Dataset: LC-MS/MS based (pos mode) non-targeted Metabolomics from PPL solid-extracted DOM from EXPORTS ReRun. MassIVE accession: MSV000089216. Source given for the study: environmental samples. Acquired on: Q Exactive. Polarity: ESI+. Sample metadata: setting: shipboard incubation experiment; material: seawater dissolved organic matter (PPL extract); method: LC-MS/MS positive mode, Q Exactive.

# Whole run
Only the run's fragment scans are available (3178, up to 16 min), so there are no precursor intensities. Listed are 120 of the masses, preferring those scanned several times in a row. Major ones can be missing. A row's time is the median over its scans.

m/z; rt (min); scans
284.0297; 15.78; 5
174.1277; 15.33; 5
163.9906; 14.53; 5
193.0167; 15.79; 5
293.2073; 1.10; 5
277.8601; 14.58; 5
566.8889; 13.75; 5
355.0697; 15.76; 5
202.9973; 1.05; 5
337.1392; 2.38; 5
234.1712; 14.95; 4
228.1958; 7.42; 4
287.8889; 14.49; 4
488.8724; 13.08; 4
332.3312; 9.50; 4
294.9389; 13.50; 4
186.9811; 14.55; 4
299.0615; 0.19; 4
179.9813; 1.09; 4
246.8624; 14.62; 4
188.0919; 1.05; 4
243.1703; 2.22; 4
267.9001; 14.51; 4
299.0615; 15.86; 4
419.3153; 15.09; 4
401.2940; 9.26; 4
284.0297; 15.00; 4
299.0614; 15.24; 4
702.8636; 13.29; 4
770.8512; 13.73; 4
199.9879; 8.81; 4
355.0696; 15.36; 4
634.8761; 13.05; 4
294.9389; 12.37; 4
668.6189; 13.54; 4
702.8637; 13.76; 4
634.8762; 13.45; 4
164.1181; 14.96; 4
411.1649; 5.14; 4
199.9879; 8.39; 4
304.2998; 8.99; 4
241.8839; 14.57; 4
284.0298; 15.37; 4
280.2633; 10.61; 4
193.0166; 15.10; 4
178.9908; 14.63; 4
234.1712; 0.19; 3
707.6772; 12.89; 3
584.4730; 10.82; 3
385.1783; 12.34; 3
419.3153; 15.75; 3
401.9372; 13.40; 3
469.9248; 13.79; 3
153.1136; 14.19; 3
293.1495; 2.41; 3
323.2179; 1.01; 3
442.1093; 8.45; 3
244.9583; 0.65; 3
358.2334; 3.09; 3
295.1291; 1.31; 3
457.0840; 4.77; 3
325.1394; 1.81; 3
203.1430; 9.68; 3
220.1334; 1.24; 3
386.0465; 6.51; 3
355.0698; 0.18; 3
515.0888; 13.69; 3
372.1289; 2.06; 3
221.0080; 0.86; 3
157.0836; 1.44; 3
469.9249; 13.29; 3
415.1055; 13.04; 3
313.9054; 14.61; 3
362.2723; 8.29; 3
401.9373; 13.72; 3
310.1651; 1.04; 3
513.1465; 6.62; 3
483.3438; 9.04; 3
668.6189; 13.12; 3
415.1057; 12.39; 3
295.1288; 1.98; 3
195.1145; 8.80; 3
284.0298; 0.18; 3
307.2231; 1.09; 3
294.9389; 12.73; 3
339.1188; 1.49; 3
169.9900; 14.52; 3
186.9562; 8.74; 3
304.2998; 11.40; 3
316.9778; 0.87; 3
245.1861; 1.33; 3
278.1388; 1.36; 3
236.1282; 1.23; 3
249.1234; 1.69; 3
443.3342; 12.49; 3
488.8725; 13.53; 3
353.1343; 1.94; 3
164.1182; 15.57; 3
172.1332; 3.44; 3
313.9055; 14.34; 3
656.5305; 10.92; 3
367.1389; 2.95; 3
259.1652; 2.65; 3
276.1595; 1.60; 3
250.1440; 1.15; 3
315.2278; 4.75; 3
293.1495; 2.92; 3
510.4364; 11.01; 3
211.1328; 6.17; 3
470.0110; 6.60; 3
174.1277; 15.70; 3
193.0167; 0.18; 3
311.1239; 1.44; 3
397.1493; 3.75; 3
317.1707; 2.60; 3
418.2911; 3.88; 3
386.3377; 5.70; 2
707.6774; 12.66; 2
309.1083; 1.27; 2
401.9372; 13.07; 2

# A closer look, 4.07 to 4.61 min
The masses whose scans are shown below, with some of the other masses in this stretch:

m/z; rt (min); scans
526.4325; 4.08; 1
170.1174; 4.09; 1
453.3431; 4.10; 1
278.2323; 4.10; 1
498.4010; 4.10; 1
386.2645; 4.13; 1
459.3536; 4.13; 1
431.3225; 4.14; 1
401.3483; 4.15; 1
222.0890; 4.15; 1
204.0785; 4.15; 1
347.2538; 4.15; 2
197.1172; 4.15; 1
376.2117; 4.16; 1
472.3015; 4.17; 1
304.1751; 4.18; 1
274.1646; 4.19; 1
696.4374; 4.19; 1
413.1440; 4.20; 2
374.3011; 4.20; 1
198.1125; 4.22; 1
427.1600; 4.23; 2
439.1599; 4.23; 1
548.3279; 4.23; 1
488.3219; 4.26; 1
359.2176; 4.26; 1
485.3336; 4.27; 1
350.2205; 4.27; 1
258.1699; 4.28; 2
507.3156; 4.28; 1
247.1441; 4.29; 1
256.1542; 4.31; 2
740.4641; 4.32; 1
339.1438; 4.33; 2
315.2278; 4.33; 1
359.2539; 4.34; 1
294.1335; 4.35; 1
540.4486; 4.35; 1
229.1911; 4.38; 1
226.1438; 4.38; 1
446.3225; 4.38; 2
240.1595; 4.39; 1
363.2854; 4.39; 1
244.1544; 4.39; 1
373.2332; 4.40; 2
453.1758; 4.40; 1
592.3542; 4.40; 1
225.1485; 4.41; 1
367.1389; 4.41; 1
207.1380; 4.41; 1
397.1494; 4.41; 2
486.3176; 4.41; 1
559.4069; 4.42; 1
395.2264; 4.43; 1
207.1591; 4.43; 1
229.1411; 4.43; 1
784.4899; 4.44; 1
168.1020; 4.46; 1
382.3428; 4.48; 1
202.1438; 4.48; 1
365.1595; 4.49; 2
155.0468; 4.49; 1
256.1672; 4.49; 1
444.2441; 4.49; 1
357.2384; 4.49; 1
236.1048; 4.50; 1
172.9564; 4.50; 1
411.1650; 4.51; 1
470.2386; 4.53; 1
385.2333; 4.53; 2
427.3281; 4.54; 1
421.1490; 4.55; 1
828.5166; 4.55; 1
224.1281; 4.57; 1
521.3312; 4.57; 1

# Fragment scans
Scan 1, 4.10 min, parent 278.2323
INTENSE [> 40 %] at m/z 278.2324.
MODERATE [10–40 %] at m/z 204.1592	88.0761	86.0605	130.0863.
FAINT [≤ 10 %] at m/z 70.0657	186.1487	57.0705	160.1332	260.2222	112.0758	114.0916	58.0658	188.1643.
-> Likely formula C14H31NO4 ([M+H]+, ion C14H32NO4+).
Assigned peaks:
  m/z 57.0705 C4H9+
  m/z 58.0658 C3H8N+
  m/z 70.0657 C4H8N+
  m/z 86.0605 C4H8NO+
  m/z 88.0761 C4H10NO+
  m/z 112.0758 C6H10NO+
  m/z 114.0916 C6H12NO+
  m/z 130.0863 C6H12NO2+
  m/z 160.1332 C8H18NO2+
  m/z 188.1643 C10H22NO2+ loss of C4H10O2
  m/z 204.1592 C10H22NO3+ loss of C4H10O
  m/z 260.2222 C14H30NO3+ loss of H2O
  m/z 278.2324 C14H32NO4+ precursor
Chance of each structure for C14H31NO4 [M+H]+:
  0.44 1-butoxy-3-[(3-butoxy-2-hydroxypropyl)amino]propan-2-ol, CCCCOCC(O)CNCC(O)COCCCC
  0.56 something else

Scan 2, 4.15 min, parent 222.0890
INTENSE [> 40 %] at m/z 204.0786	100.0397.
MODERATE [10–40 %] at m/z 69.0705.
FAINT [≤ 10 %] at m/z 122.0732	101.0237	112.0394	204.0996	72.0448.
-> Likely formula C9H16ClNO3 ([M+H]+, ion C9H17ClNO3+). Likely class: Fatty Acyls.
Assigned peaks:
  m/z 69.0705 C5H9+
  m/z 72.0448 C3H6NO+
  m/z 100.0397 C4H6NO2+
  m/z 101.0237 C4H5O3+
  m/z 112.0394 C5H6NO2+
  m/z 122.0732 C5H13ClN+
  m/z 204.0786 C9H15ClNO2+ loss of H2O
Chance of each structure for C9H16ClNO3 [M+H]+:
  0.21 O=C(O)CCC(=O)NCCCCCCl (in silico)
  0.79 something else

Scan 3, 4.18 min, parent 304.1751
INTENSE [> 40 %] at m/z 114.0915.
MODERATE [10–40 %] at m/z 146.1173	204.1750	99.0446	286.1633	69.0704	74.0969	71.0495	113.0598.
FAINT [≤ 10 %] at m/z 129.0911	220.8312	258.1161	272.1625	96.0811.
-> Likely formula C14H25NO6 ([M+H]+, ion C14H26NO6+). Likely class: Fatty Acyls.
Assigned peaks:
  m/z 69.0704 C5H9+
  m/z 71.0495 C4H7O+
  m/z 74.0969 C4H12N+
  m/z 96.0811 C6H10N+
  m/z 99.0446 C5H7O2+
  m/z 113.0598 C6H9O2+
  m/z 114.0915 C6H12NO+
  m/z 129.0911 C7H13O2+
  m/z 146.1173 C7H16NO2+

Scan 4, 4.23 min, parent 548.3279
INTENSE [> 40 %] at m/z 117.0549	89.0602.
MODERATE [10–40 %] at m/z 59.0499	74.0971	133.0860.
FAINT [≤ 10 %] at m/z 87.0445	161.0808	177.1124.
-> The ion is C23H50NO13+. Likely class: Carboxylic acids and derivatives.
Assigned peaks:
  m/z 59.0499 C3H7O+
  m/z 87.0445 C4H7O2+
  m/z 89.0602 C4H9O2+
  m/z 117.0549 C5H9O3+
  m/z 133.0860 C6H13O3+
  m/z 161.0808 C7H13O4+
  m/z 177.1124 C8H17O4+

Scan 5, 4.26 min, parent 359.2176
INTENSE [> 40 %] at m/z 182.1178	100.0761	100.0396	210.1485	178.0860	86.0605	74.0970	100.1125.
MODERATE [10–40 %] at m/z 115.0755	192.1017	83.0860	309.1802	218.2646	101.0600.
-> Likely formula C17H30N2O6 ([M+H]+, ion C17H31N2O6+).
Assigned peaks:
  m/z 74.0970 C4H12N+
  m/z 83.0860 C6H11+
  m/z 86.0605 C4H8NO+
  m/z 100.0396 C4H6NO2+
  m/z 100.0761 C5H10NO+
  m/z 100.1125 C6H14N+
  m/z 101.0600 C5H9O2+
  m/z 115.0755 C6H11O2+
  m/z 178.0860 C10H12NO2+
  m/z 182.1178 C10H16NO2+
  m/z 192.1017 C11H14NO2+
  m/z 210.1485 C12H20NO2+

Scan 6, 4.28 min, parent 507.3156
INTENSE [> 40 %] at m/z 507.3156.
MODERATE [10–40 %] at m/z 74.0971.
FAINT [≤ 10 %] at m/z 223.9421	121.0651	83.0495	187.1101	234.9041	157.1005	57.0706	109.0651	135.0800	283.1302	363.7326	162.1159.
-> Likely formula C24H44N4O6 ([M+Na]+, ion C24H44N4NaO6+). This ion alone may not settle the call.
Assigned peaks:
  m/z 57.0706 C4H9+
  m/z 74.0971 C4H12N+
  m/z 83.0495 C5H7O+
  m/z 109.0651 C7H9O+
  m/z 121.0651 C8H9O+
  m/z 135.0800 C9H11O+
  m/z 162.1159 C10H14N2+•
  m/z 187.1101 C11H16NaO+
  m/z 283.1302 C13H19N2O5+
  m/z 507.3156 C24H44N4NaO6+ precursor

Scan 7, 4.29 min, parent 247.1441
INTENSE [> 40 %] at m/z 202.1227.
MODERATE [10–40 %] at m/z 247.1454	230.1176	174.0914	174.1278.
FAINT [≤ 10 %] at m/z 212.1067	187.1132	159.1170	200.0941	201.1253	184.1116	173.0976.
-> The ion is C14H19N2O2+.
Assigned peaks:
  m/z 159.1170 C12H15+ loss of C2H4N2O2
  m/z 174.0914 C11H12NO+ loss of C3H7NO
  m/z 174.1278 C12H16N+ loss of C2H3NO2
  m/z 184.1116 C13H14N+ loss of CH5NO2
  m/z 187.1132 C13H15O+ loss of CH4N2O
  m/z 202.1227 C13H16NO+ loss of CH3NO
  m/z 212.1067 C14H14NO+ loss of H2O + NH3
  m/z 230.1176 C14H16NO2+ loss of NH3
  m/z 247.1454 C14H19N2O2+ precursor

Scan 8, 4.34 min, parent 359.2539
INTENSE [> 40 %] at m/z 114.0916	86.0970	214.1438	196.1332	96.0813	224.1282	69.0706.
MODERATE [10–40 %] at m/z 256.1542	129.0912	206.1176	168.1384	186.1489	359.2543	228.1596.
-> The ion is C18H35N2O5+. Likely class: Fatty Acyls.
Assigned peaks:
  m/z 69.0706 C5H9+
  m/z 86.0970 C5H12N+
  m/z 96.0813 C6H10N+
  m/z 114.0916 C6H12NO+
  m/z 129.0912 C7H13O2+
  m/z 168.1384 C10H18NO+
  m/z 186.1489 C10H20NO2+
  m/z 196.1332 C11H18NO2+
  m/z 214.1438 C11H20NO3+
  m/z 228.1596 C12H22NO3+
  m/z 256.1542 C13H22NO4+
  m/z 359.2543 C18H35N2O5+ precursor

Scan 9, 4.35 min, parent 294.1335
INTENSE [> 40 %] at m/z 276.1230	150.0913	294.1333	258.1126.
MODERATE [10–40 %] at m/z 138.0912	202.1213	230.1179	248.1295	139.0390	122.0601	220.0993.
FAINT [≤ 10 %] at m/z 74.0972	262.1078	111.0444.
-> Likely formula C15H19NO5 ([M+H]+, ion C15H20NO5+).
Assigned peaks:
  m/z 74.0972 C4H12N+
  m/z 111.0444 C6H7O2+
  m/z 122.0601 C7H8NO+
  m/z 138.0912 C8H12NO+
  m/z 139.0390 C7H7O3+
  m/z 150.0913 C9H12NO+
  m/z 230.1179 C14H16NO2+ loss of CH2O2 + H2O
  m/z 248.1295 C14H18NO3+ loss of CH2O2
  m/z 258.1126 C15H16NO3+ loss of 2 H2O
  m/z 262.1078 C14H16NO4+ loss of CH4O
  m/z 276.1230 C15H18NO4+ loss of H2O
  m/z 294.1333 C15H20NO5+ precursor

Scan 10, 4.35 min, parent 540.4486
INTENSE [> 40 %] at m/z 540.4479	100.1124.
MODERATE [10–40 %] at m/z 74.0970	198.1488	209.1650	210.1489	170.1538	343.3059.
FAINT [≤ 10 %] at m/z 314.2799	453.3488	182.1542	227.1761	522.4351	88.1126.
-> Likely formula C29H57N5O4 ([M+H]+, ion C29H58N5O4+).
Assigned peaks:
  m/z 74.0970 C4H12N+
  m/z 88.1126 C5H14N+
  m/z 100.1124 C6H14N+
  m/z 170.1538 C10H20NO+
  m/z 182.1542 C11H20NO+
  m/z 198.1488 C11H20NO2+
  m/z 209.1650 C12H21N2O+
  m/z 210.1489 C12H20NO2+
  m/z 227.1761 C12H23N2O2+
  m/z 540.4479 C29H58N5O4+ precursor

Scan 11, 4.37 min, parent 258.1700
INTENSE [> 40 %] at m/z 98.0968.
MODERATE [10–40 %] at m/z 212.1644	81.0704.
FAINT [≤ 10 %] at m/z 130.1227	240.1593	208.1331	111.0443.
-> The ion is C13H24NO4+.
Assigned peaks:
  m/z 81.0704 C6H9+
  m/z 98.0968 C6H12N+
  m/z 111.0443 C6H7O2+
  m/z 130.1227 C7H16NO+
  m/z 208.1331 C12H18NO2+
  m/z 212.1644 C12H22NO2+ loss of CH2O2
  m/z 240.1593 C13H22NO3+ loss of H2O

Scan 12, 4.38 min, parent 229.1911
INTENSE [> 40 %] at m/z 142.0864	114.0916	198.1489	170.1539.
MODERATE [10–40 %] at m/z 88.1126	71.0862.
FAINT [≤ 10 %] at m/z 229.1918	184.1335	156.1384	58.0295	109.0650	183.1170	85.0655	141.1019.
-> Likely formula C12H24N2O2 ([M+H]+, ion C12H25N2O2+).
Assigned peaks:
  m/z 58.0295 C2H4NO+
  m/z 71.0862 C5H11+
  m/z 85.0655 C5H9O+
  m/z 88.1126 C5H14N+
  m/z 109.0650 C7H9O+
  m/z 114.0916 C6H12NO+
  m/z 141.1019 C7H13N2O+ loss of C5H12O
  m/z 142.0864 C7H12NO2+ loss of C5H13N
  m/z 156.1384 C9H18NO+ loss of C3H7NO
  m/z 170.1539 C10H20NO+ loss of C2H5NO
  m/z 184.1335 C10H18NO2+ loss of C2H7N
  m/z 198.1489 C11H20NO2+ loss of CH5N
  m/z 229.1918 C12H25N2O2+ precursor

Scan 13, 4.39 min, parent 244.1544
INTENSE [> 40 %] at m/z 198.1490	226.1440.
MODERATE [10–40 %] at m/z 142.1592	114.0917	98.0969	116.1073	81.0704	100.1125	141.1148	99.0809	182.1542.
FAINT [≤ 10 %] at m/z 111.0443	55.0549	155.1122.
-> The ion is C12H22NO4+.
Assigned peaks:
  m/z 55.0549 C4H7+
  m/z 81.0704 C6H9+
  m/z 98.0969 C6H12N+
  m/z 99.0809 C6H11O+
  m/z 100.1125 C6H14N+
  m/z 111.0443 C6H7O2+
  m/z 114.0917 C6H12NO+
  m/z 116.1073 C6H14NO+
  m/z 142.1592 C9H20N+
  m/z 182.1542 C11H20NO+ loss of CH2O3
  m/z 198.1490 C11H20NO2+ loss of CH2O2
  m/z 226.1440 C12H20NO3+ loss of H2O

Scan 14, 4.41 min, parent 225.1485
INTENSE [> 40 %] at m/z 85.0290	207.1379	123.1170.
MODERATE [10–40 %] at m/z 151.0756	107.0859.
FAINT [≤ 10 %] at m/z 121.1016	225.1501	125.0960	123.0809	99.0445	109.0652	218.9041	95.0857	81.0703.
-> The ion is C13H21O3+.
Assigned peaks:
  m/z 81.0703 C6H9+
  m/z 85.0290 C4H5O2+
  m/z 95.0857 C7H11+
  m/z 99.0445 C5H7O2+
  m/z 107.0859 C8H11+
  m/z 109.0652 C7H9O+
  m/z 121.1016 C9H13+
  m/z 123.0809 C8H11O+
  m/z 123.1170 C9H15+
  m/z 125.0960 C8H13O+
  m/z 151.0756 C9H11O2+ loss of C4H10O
  m/z 207.1379 C13H19O2+ loss of H2O
  m/z 225.1501 C13H21O3+ precursor

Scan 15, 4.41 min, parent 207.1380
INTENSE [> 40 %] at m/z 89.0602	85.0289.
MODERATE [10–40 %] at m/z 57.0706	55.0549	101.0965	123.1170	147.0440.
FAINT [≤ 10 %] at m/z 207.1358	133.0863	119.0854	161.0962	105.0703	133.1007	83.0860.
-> The ion is C13H19O2+.
Assigned peaks:
  m/z 55.0549 C4H7+
  m/z 57.0706 C4H9+
  m/z 83.0860 C6H11+
  m/z 85.0289 C4H5O2+
  m/z 101.0965 C6H13O+
  m/z 105.0703 C8H9+
  m/z 119.0854 C9H11+ loss of C4H8O2
  m/z 123.1170 C9H15+ loss of C4H4O2
  m/z 133.1007 C10H13+ loss of C3H6O2
  m/z 161.0962 C11H13O+ loss of C2H6O

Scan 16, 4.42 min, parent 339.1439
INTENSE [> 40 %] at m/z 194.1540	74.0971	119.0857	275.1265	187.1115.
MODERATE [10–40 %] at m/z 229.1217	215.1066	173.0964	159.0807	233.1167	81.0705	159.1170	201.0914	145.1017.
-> Likely formula C17H22O7 ([M+H]+, ion C17H23O7+).
Assigned peaks:
  m/z 81.0705 C6H9+
  m/z 119.0857 C9H11+
  m/z 145.1017 C11H13+
  m/z 159.0807 C11H11O+
  m/z 159.1170 C12H15+
  m/z 173.0964 C12H13O+
  m/z 187.1115 C13H15O+
  m/z 201.0914 C13H13O2+
  m/z 215.1066 C14H15O2+

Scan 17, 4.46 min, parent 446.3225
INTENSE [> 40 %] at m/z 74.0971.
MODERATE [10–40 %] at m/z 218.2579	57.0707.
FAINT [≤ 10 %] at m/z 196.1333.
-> Likely formula C22H40N2O6 ([M+NH4]+, ion C22H44N3O6+). This scan alone may not settle the call.
Assigned peaks:
  m/z 57.0707 C4H9+
  m/z 74.0971 C4H12N+
  m/z 196.1333 C11H18NO2+

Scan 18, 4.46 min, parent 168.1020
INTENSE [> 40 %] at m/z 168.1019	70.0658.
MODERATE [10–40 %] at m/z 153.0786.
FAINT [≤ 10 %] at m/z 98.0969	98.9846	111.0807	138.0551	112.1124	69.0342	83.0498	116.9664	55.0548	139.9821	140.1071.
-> The ion is C9H14NO2+.
Assigned peaks:
  m/z 55.0548 C4H7+
  m/z 69.0342 C4H5O+ loss of C5H9NO
  m/z 70.0658 C4H8N+ loss of C5H6O2
  m/z 83.0498 C5H7O+ loss of C4H7NO
  m/z 98.0969 C6H12N+ loss of C3H2O2
  m/z 111.0807 C7H11O+ loss of C2H3NO
  m/z 112.1124 C7H14N+ loss of C2O2
  m/z 138.0551 C7H8NO2+ loss of C2H6
  m/z 140.1071 C8H14NO+ loss of CO
  m/z 153.0786 C8H11NO2+•
  m/z 168.1019 C9H14NO2+ precursor

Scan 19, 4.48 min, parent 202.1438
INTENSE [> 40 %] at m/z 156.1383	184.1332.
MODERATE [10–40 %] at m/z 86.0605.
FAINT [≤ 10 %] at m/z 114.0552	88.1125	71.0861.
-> Likely formula C10H19NO3 ([M+H]+, ion C10H20NO3+).
Assigned peaks:
  m/z 71.0861 C5H11+
  m/z 86.0605 C4H8NO+
  m/z 88.1125 C5H14N+
  m/z 114.0552 C5H8NO2+ loss of C5H12O
  m/z 156.1383 C9H18NO+ loss of CH2O2
  m/z 184.1332 C10H18NO2+ loss of H2O
Chance of each structure for C10H19NO3 [M+H]+:
  0.07 5-oxo-5-(pentylamino)pentanoic acid, CCCCCNC(=O)CCCC(=O)O
  0.04 5-(3-methylbutylamino)-5-oxopentanoic acid, CC(C)CCNC(=O)CCCC(=O)O
  0.89 something else

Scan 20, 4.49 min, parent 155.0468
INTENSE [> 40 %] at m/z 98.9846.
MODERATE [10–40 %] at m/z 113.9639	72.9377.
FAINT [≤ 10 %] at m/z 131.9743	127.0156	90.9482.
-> Diethyl hydrogen phosphate, CCOP(=O)(O)OCC; C4H11O4P, [M+H]+. No standard was run. Likely class: Organic phosphoric acids and derivatives.
Assigned peaks:
  m/z 98.9846 H4O4P+ loss of C4H8
  m/z 127.0156 C2H8O4P+ loss of C2H4
Chance of each structure for C4H11O4P [M+H]+:
  0.90 Diethyl hydrogen phosphate, CCOP(=O)(O)OCC
  0.10 something else

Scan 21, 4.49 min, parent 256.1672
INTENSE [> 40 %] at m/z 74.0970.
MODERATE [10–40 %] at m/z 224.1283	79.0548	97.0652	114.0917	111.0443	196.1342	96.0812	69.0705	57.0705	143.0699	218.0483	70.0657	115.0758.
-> Low-mass fragments fit 115.0758 C6H11O2+, 114.0917 C6H12NO+, 111.0443 C6H7O2+, 97.0652 C6H9O+, 96.0812 C6H10N+, 79.0548 C6H7+, 74.0970 C4H12N+, 70.0657 C4H8N+, 69.0705 C5H9+. No confident formula. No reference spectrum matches.

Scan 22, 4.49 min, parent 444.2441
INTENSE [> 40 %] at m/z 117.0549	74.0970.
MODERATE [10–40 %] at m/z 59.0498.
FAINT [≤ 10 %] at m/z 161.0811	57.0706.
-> Low-mass fragments fit 161.0811 C7H13O4+, 117.0549 C5H9O3+, 74.0970 C4H12N+. No confident formula. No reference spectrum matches.

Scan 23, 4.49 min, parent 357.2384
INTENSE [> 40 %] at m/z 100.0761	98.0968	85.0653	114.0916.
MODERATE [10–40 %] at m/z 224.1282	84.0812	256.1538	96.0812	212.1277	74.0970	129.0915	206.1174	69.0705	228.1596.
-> Best ion formula, uncertain: C18H33N2O5+.
Assigned peaks:
  m/z 69.0705 C5H9+
  m/z 74.0970 C4H12N+
  m/z 84.0812 C5H10N+
  m/z 85.0653 C5H9O+
  m/z 96.0812 C6H10N+
  m/z 98.0968 C6H12N+
  m/z 100.0761 C5H10NO+
  m/z 114.0916 C6H12NO+
  m/z 129.0915 C7H13O2+
  m/z 224.1282 C12H18NO3+
  m/z 228.1596 C12H22NO3+

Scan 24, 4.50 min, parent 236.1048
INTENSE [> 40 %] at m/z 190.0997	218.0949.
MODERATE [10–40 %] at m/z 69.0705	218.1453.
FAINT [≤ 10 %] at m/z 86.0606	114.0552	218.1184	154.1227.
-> Best ion formula, uncertain: C11H19KNO2+. This ion alone may not settle the call.
Assigned peaks:
  m/z 69.0705 C5H9+
  m/z 86.0606 C4H8NO+
  m/z 114.0552 C5H8NO2+
  m/z 154.1227 C9H16NO+ loss of C2H3KO
  m/z 190.0997 C10H17KN+ loss of CH2O2
  m/z 218.0949 C11H17KNO+ loss of H2O

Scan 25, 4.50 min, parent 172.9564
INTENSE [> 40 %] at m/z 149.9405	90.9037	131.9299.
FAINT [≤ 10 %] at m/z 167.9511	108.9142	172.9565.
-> Reads as inorganic or metal-containing ion.

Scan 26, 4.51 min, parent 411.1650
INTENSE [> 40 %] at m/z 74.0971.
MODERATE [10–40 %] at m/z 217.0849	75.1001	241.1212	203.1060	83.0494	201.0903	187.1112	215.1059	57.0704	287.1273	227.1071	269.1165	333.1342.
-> The ion is C20H27O9+. This scan alone may not settle the call.

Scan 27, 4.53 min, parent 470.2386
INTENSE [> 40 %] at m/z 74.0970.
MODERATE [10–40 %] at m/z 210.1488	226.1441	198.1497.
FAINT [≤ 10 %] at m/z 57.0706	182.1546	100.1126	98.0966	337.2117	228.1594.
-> Low-mass fragments fit 100.1126 C6H14N+, 98.0966 C6H12N+, 74.0970 C4H12N+. No confident formula. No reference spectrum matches.

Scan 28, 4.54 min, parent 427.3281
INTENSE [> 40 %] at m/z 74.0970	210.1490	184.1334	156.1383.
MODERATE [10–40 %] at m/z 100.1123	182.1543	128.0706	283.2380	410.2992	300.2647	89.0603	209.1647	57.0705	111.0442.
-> Likely formula C22H42N4O4 ([M+H]+, ion C22H43N4O4+).
Assigned peaks:
  m/z 57.0705 C4H9+
  m/z 74.0970 C4H12N+
  m/z 100.1123 C6H14N+
  m/z 111.0442 C6H7O2+
  m/z 128.0706 C6H10NO2+
  m/z 156.1383 C9H18NO+
  m/z 182.1543 C11H20NO+
  m/z 184.1334 C10H18NO2+
  m/z 209.1647 C12H21N2O+
  m/z 210.1490 C12H20NO2+
  m/z 283.2380 C16H31N2O2+
  m/z 300.2647 C16H34N3O2+

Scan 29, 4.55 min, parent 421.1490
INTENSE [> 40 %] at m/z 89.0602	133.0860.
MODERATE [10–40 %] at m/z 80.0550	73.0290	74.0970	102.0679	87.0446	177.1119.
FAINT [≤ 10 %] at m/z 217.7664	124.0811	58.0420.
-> Likely formula C21H24O9 ([M+H]+, ion C21H25O9+).
Assigned peaks:
  m/z 73.0290 C3H5O2+
  m/z 87.0446 C4H7O2+
  m/z 89.0602 C4H9O2+
  m/z 133.0860 C6H13O3+
  m/z 177.1119 C8H17O4+

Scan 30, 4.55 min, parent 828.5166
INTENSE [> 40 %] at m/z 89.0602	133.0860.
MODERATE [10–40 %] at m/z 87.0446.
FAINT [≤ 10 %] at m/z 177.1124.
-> [M+NH4]+ of C36H74O19, probably OCCOCCOCCOCCOCCOCCOCCOCCOCCOCCOCCOCCOCCOCCOCCOCCOCCOCCO. Likely class: Organooxygen compounds.
Assigned peaks:
  m/z 87.0446 C4H7O2+
  m/z 89.0602 C4H9O2+ from *CCOCCO
  m/z 133.0860 C6H13O3+ from *CCOCCOCCO
  m/z 177.1124 C8H17O4+ from *CCOCCOCCOCCO
Chance of each structure for C36H74O19 [M+NH4]+:
  0.70 OCCOCCOCCOCCOCCOCCOCCOCCOCCOCCOCCOCCOCCOCCOCCOCCOCCOCCO
  0.30 something else

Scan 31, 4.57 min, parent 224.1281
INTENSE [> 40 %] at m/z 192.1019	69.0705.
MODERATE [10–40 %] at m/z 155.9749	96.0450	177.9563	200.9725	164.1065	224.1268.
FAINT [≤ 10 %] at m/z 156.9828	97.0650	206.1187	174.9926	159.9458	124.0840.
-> The ion is C12H18NO3+. This scan alone may not settle the call.
Assigned peaks:
  m/z 69.0705 C5H9+
  m/z 96.0450 C5H6NO+
  m/z 97.0650 C6H9O+
  m/z 164.1065 C10H14NO+ loss of C2H4O2
  m/z 192.1019 C11H14NO2+ loss of CH4O
  m/z 206.1187 C12H16NO2+ loss of H2O
  m/z 224.1268 C12H18NO3+ precursor

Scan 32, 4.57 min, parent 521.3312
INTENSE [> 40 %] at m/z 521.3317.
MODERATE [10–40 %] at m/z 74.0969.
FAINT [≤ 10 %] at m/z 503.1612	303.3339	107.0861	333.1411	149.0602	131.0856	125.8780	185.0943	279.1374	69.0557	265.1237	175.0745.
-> Likely formula C25H46N4O6 ([M+Na]+, ion C25H46N4NaO6+). Likely class: Fatty Acyls. This ion alone may not settle the call.
Assigned peaks:
  m/z 74.0969 C4H12N+
  m/z 107.0861 C8H11+
  m/z 131.0856 C10H11+
  m/z 149.0602 C9H9O2+
  m/z 175.0745 C9H9N3O+•
  m/z 185.0943 C11H14NaO+
  m/z 265.1237 C18H17O2+
  m/z 279.1374 C17H17N3O+•
  m/z 521.3317 C25H46N4NaO6+ precursor

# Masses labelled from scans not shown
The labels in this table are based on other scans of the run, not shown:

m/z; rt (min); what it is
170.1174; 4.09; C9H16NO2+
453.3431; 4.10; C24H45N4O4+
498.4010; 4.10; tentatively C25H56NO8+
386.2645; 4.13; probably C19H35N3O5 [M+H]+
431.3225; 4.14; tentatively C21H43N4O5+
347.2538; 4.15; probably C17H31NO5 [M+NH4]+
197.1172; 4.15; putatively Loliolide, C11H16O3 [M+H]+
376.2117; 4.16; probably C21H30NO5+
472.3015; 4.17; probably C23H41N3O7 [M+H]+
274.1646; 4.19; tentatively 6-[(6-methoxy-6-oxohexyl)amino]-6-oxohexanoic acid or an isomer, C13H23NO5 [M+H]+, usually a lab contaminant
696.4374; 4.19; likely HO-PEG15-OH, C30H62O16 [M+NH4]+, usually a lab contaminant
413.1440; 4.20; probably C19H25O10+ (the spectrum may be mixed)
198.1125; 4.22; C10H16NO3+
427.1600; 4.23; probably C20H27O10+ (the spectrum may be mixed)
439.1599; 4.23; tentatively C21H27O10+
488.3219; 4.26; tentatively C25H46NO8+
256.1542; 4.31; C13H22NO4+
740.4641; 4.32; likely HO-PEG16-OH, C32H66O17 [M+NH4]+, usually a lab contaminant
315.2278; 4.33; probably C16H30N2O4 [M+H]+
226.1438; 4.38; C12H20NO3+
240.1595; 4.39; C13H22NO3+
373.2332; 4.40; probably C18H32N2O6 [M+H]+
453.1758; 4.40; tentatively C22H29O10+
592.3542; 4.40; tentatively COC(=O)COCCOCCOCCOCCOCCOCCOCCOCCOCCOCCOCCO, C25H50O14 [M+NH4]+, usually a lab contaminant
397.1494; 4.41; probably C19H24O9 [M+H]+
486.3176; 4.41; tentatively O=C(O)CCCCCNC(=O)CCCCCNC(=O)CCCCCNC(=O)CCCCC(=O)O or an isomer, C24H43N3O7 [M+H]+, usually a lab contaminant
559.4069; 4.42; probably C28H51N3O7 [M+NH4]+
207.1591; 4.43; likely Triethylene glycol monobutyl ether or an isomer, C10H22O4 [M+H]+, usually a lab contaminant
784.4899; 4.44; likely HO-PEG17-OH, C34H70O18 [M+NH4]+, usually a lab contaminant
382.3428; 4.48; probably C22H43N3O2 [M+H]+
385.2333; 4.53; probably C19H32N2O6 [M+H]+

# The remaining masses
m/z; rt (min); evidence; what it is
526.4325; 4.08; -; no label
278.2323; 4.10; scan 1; probably C14H31NO4 [M+H]+
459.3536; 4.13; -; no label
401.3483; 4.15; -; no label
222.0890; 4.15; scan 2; probably C9H16ClNO3 [M+H]+
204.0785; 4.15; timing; probably [M+H-H2O]+ of the molecule that gives 222.0890 (C9H16ClNO3)
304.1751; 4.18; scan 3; probably C14H25NO6 [M+H]+
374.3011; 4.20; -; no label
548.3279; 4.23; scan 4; C23H50NO13+
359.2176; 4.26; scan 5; probably C17H30N2O6 [M+H]+
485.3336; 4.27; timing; probably [M+H]+ of the molecule that gives 507.3156 (C24H44N4O6)
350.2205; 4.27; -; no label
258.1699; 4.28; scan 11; C13H24NO4+
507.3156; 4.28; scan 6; probably C24H44N4O6 [M+Na]+
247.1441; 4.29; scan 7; C14H19N2O2+
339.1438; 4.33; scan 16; probably C17H22O7 [M+H]+
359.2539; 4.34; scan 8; C18H35N2O5+
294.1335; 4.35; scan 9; probably C15H19NO5 [M+H]+
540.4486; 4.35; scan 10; probably C29H57N5O4 [M+H]+
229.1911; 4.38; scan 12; probably C12H24N2O2 [M+H]+
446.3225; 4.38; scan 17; probably C22H40N2O6 [M+NH4]+
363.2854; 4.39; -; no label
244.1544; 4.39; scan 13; C12H22NO4+
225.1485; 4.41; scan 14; C13H21O3+
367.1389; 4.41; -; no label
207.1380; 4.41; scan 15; C13H19O2+
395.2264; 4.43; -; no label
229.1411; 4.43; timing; probably [M+Na]+ of the molecule that gives 207.1591 (likely Triethylene glycol monobutyl ether or an isomer), usually a lab contaminant
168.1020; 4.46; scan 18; C9H14NO2+
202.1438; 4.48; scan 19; probably C10H19NO3 [M+H]+
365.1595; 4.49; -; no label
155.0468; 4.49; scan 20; Diethyl hydrogen phosphate, C4H11O4P [M+H]+, usually a lab contaminant
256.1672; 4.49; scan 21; no label
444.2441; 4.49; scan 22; no label
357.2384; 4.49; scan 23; tentatively C18H33N2O5+
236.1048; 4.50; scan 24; tentatively C11H19KNO2+
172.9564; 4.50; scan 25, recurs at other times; probably an inorganic or metal-containing ion (perhaps background, or a peak's tail)
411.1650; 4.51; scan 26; probably C20H27O9+
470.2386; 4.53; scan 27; no label
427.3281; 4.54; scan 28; probably C22H42N4O4 [M+H]+
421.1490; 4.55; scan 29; probably C21H24O9 [M+H]+
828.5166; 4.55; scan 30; likely OCCOCCOCCOCCOCCOCCOCCOCCOCCOCCOCCOCCOCCOCCOCCOCCOCCOCCO, C36H74O19 [M+NH4]+, usually a lab contaminant
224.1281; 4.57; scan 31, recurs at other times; probably C12H18NO3+ (perhaps background, or a peak's tail)
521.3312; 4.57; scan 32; probably C25H46N4O6 [M+Na]+

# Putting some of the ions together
- At 4.15 min, 2 masses probably come from one molecule, C9H16ClNO3: 222.0890 [M+H]+ and 204.0785 [M+H-H2O]+.
- At 4.28 min, 2 masses probably come from one molecule, C24H44N4O6: 507.3156 [M+Na]+ and 485.3336 [M+H]+.
- At 4.43 min, 2 masses probably come from one molecule, likely Triethylene glycol monobutyl ether or an isomer (C10H22O4), usually a lab contaminant: 207.1591 [M+H]+ and 229.1411 [M+Na]+.